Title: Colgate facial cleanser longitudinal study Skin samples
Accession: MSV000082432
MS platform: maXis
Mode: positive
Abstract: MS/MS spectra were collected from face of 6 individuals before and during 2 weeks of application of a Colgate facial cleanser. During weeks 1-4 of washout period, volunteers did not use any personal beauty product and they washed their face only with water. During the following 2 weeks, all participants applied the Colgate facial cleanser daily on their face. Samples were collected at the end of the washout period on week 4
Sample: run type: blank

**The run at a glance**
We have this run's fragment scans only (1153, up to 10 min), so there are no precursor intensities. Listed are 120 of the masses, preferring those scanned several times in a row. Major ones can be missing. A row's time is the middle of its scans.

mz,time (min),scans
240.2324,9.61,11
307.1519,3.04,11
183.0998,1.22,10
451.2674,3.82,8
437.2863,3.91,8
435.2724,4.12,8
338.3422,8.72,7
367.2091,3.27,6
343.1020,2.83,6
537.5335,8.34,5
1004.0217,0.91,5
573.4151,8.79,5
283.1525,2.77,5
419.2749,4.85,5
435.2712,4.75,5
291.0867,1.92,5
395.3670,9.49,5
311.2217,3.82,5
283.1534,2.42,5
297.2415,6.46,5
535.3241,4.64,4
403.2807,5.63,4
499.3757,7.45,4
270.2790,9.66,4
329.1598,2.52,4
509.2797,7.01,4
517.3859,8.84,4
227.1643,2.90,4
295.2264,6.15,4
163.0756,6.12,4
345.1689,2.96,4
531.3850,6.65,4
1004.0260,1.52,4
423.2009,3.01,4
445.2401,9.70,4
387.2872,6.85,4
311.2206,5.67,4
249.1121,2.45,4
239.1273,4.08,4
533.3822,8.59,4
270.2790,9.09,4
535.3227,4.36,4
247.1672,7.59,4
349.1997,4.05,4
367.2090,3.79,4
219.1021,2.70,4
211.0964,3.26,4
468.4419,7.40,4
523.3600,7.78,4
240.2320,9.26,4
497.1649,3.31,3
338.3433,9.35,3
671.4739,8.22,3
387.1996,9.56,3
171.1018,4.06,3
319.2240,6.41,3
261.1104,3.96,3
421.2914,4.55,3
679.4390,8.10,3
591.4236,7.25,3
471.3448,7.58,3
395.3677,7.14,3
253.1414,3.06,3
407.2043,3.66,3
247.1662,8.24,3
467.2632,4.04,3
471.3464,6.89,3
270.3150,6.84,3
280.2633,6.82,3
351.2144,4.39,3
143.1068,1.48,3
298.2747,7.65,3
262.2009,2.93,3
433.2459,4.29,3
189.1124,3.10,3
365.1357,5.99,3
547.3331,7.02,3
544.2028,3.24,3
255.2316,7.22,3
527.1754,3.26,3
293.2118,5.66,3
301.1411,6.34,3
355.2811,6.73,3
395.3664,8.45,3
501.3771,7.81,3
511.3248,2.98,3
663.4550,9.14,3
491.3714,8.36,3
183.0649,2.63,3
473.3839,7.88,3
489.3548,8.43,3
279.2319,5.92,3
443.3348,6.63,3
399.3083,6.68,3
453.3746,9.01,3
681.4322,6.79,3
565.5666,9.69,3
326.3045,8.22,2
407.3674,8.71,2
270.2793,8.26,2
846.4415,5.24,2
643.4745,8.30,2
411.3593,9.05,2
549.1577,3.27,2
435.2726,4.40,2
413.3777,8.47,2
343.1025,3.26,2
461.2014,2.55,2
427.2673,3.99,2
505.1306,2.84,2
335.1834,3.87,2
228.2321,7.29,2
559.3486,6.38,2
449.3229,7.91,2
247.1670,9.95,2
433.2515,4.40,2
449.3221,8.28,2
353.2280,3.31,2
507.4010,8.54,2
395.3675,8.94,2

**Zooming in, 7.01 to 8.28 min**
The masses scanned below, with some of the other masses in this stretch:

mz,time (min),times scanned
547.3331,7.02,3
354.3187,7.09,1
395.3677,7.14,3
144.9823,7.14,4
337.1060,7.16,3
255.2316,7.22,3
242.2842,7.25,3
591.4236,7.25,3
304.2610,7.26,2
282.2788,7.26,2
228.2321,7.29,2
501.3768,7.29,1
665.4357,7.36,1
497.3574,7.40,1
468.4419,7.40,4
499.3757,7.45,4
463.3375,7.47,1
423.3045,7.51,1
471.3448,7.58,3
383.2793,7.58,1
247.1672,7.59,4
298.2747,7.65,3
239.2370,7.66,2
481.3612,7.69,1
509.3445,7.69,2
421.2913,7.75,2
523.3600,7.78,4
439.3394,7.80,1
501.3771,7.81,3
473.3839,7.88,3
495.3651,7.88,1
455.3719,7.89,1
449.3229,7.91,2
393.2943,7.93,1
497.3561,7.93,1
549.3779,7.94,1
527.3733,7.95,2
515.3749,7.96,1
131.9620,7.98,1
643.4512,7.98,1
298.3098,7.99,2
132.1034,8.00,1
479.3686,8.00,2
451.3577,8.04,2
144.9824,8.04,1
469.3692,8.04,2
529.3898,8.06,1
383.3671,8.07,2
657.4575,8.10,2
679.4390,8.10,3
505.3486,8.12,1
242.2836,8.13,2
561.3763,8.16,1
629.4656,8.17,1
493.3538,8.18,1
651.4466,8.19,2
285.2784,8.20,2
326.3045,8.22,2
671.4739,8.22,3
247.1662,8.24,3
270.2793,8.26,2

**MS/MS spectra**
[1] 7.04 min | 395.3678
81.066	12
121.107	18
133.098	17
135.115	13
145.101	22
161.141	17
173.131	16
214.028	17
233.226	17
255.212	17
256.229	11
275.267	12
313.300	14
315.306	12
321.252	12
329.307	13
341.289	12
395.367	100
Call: Tentative composition C29H47+. This scan alone may not settle the call.

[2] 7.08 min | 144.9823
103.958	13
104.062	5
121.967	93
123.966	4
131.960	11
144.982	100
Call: Composition C5H2N2NaS+; not identified further. This scan alone may not settle the call. Some main peaks are unassigned, so the spectrum may be mixed.

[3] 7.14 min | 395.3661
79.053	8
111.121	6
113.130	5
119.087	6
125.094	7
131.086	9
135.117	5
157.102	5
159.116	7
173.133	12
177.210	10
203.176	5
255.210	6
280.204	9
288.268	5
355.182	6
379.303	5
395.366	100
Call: Tentative composition C29H47+. This scan alone may not settle the call.

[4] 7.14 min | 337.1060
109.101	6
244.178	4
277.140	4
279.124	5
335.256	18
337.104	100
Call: Tentative composition C18H18NaO5+. This ion alone may not settle the call.

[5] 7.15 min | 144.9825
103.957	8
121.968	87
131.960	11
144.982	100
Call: Tentative composition C5H2N2NaS+. This scan alone may not settle the call.

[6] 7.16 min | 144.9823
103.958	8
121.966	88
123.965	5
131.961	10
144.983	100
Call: Tentative composition C5H2N2NaS+. This scan alone may not settle the call.

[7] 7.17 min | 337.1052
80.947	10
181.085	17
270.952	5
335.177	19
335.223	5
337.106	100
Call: Composition C18H18NaO5+; not identified further. This ion alone may not settle the call.

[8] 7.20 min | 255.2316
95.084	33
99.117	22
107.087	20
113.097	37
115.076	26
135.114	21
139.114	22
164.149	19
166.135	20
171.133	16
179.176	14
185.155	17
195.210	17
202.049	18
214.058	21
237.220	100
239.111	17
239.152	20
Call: C16H31O2+; most likely C16H30O2 as [M+H]+. No structure assigned.

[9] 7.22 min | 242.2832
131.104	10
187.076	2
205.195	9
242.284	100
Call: Composition C16H36N+; not identified further.

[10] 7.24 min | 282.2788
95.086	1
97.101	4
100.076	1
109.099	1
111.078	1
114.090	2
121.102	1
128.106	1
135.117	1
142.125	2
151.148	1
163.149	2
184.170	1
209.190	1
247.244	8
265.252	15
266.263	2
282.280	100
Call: Tentatively the lipid FA 18:1 amide (C18H35NO, [M+H]+). Estimated probability 0.53.
Peaks: 282.280 = C18H36NO+ (precursor); 265.252 = C18H33O+; 247.244 = C18H31+; 209.190 = C14H25O+; 184.170 = C11H22NO+; 151.148 = C11H19+; 135.117 = C10H15+; 128.106 = C7H14NO+; 121.102 = C9H13+; 114.090 = C6H12NO+; 100.076 = C5H10NO+; 97.101 = C7H13+; 95.086 = C7H11+

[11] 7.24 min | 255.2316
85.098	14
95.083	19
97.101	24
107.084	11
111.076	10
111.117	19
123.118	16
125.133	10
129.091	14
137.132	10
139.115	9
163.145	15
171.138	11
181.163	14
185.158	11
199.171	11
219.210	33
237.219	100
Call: C16H31O2+; most likely C16H30O2 as [M+H]+. No structure assigned. Estimated probability 0.80.
Candidates for C16H30O2 [M+H]+, with the chance of each: 0.07 5-Dodecyldihydro-2(3H)-furanone, CCCCCCCCCCCCC1CCC(=O)O1; 0.04 5-hexadecanolide, CCCCCCCCCCCC1CCCC(=O)O1; 0.89 not listed
Peaks: 237.219 = C16H29O+; 219.210 = C16H27+; 171.138 = C10H19O2+; 137.132 = C10H17+; 129.091 = C7H13O2+; 125.133 = C9H17+; 123.118 = C9H15+; 111.117 = C8H15+; 97.101 = C7H13+

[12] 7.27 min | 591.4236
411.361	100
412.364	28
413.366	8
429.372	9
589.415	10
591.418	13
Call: C35H59O7+; most likely C35H58O7 as [M+H]+. No structure assigned. This scan alone may not settle the call. Estimated probability 0.75.
Candidates for C35H58O7 [M+H]+, with the chance of each: 0.33 CCC(CCC(C)C1CCC2C3C(=O)C=C4CC(OC5OC(CO)C(O)C(O)C5O)CCC4(C)C3CCC12C)C(C)C; 0.67 not listed
Peaks: 591.418 = C35H59O7+ (precursor); 429.372 = C29H49O2+; 411.361 = C29H47O+

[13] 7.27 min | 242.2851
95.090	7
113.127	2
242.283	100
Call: Tentative composition C16H36N+. This scan alone may not settle the call.

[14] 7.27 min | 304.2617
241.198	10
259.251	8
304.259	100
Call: Elutes with scan 10, and the two masses fit one molecule, C18H35NO, as [M+H]+ there and [M+Na]+ here. The ion is then C18H35NNaO+.

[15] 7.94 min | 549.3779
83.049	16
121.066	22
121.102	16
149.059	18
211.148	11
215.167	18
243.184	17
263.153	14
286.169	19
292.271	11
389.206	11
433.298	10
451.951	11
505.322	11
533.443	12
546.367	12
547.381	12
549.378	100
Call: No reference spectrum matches. No formula scored well. Small ions: 121.102 C9H13+, 121.066 C8H9O+.

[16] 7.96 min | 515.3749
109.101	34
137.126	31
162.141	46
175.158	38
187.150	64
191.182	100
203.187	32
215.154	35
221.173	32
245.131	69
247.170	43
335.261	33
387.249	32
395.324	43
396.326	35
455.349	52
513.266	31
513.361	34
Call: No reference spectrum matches. No formula scored well. Small ions: 109.101 C8H13+.

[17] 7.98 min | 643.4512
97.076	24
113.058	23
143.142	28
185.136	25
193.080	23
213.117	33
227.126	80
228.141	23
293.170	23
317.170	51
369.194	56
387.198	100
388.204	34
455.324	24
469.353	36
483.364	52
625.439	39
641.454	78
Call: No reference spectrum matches. No formula scored well. Precursor loses H2O to 625.439. Small ions: 97.076 C5H9N2+.

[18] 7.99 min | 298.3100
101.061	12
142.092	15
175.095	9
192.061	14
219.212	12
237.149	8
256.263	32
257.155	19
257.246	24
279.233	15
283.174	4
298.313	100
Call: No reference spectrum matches. No formula scored well. Precursor loses C3H6 to 256.263.

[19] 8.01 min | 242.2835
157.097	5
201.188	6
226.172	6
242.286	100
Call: Composition C16H36N+; not identified further.

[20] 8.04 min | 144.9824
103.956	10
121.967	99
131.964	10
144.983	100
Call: Tentative composition C5H2N2NaS+. This scan alone may not settle the call. Some main peaks are unassigned, so the spectrum may be mixed.

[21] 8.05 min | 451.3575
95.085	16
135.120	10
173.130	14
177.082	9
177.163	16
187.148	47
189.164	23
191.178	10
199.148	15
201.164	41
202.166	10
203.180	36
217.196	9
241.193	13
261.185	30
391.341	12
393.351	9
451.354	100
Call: Composition C31H47O2+; not identified further. Estimated probability 0.94. Class: Prenol lipids.
Candidates for C31H48O3 [M+H-H2O]+, with the chance of each: 0.15 COC(=O)C12CCC(C)(C)CC1C1=CCC3C4(C)CC=CC(C)(C)C4CCC3(C)C1(C)CC2O; 0.85 not listed
Peaks: 451.354 = C31H47O2+ (precursor); 393.351 = C29H45+; 261.185 = C17H25O2+; 241.193 = C18H25+; 217.196 = C16H25+; 203.180 = C15H23+; 201.164 = C15H21+; 199.148 = C15H19+; 191.178 = C14H23+; 189.164 = C14H21+; 187.148 = C14H19+; 177.163 = C13H21+; 95.085 = C7H11+

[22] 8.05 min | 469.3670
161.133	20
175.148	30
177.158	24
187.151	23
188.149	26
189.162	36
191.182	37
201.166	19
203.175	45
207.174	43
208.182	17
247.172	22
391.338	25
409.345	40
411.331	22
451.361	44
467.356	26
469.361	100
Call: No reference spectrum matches. No formula scored well. Precursor loses C2H4O2 to 409.345. Small ions: 161.133 C12H17+.

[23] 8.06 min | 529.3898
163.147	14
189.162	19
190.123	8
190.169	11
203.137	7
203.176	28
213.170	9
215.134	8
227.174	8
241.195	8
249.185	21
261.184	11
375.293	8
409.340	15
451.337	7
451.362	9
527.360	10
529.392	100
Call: Composition C33H53O5+; not identified further. This scan alone may not settle the call.

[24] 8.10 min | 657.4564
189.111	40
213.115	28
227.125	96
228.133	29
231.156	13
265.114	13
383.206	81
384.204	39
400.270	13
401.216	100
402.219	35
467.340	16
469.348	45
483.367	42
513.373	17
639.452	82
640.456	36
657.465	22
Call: Composition C36H65O10+; not identified further. This scan alone may not settle the call.

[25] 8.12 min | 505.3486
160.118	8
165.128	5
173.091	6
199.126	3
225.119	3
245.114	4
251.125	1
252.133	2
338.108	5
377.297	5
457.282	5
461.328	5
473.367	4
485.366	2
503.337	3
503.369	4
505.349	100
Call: Tentative composition C30H49O6+. This scan alone may not settle the call.

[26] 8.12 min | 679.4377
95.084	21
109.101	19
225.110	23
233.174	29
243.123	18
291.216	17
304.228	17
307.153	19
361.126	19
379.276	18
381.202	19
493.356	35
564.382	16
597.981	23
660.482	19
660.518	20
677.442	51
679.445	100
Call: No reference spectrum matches. No formula scored well. Small ions: 109.101 C8H13+.

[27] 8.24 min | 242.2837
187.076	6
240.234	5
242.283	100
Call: Tentative composition C16H36N+. This scan alone may not settle the call.

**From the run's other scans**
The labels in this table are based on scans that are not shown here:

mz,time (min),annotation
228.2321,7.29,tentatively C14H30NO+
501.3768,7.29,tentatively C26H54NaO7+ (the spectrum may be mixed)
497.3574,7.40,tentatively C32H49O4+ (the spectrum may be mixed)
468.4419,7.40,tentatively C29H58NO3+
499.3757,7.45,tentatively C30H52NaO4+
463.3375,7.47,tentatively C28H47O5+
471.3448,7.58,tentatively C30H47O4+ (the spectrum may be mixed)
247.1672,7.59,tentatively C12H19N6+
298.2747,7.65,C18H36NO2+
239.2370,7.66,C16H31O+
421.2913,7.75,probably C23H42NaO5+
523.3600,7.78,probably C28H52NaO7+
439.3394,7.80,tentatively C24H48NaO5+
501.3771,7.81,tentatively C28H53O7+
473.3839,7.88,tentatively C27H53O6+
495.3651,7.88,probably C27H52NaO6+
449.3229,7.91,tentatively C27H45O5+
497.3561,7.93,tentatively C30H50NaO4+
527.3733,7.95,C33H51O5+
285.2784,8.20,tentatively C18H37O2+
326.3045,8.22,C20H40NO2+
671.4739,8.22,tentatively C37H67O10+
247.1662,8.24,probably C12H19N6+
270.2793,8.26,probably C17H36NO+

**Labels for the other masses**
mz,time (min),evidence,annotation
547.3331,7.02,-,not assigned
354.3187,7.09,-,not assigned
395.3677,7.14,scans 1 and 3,tentatively C29H47+
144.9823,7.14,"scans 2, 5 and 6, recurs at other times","probably C5H2N2NaS+ (the spectrum may be mixed) (perhaps background, or a peak's tail)"
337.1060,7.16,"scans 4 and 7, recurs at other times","tentatively C18H18NaO5+ (perhaps background, or a peak's tail)"
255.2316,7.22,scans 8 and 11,probably C16H30O2 [M+H]+
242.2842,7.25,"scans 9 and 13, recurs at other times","probably C16H36N+ (perhaps background, or a peak's tail)"
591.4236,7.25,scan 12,probably C35H58O7 [M+H]+
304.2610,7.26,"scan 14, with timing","probably [M+Na]+ of the molecule that gives 282.2788 (tentatively FA 18:1 amide), usually a lab contaminant"
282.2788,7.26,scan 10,"tentatively FA 18:1 amide, C18H35NO [M+H]+, usually a lab contaminant"
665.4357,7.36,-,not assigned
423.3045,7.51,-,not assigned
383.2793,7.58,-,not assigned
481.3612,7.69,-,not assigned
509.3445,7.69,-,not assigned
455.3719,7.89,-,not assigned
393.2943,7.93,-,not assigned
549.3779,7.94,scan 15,not assigned
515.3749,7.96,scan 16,not assigned
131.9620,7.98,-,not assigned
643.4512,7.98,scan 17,not assigned
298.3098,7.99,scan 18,not assigned
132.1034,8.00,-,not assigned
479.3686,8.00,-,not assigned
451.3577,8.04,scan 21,C31H47O2+
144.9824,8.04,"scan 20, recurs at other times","tentatively C5H2N2NaS+ (the spectrum may be mixed) (perhaps background, or a peak's tail)"
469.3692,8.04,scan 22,not assigned
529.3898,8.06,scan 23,probably C33H53O5+
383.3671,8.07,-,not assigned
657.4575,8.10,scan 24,probably C36H65O10+
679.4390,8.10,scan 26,not assigned
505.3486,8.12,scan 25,tentatively C30H49O6+
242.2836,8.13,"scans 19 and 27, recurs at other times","probably C16H36N+ (perhaps background, or a peak's tail)"
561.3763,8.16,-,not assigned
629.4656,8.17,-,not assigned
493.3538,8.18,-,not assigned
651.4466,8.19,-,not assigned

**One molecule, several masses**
- At 7.26 min, 2 masses probably come from one molecule, tentatively FA 18:1 amide (C18H35NO), usually a lab contaminant: 282.2788 [M+H]+ and 304.2610 [M+Na]+.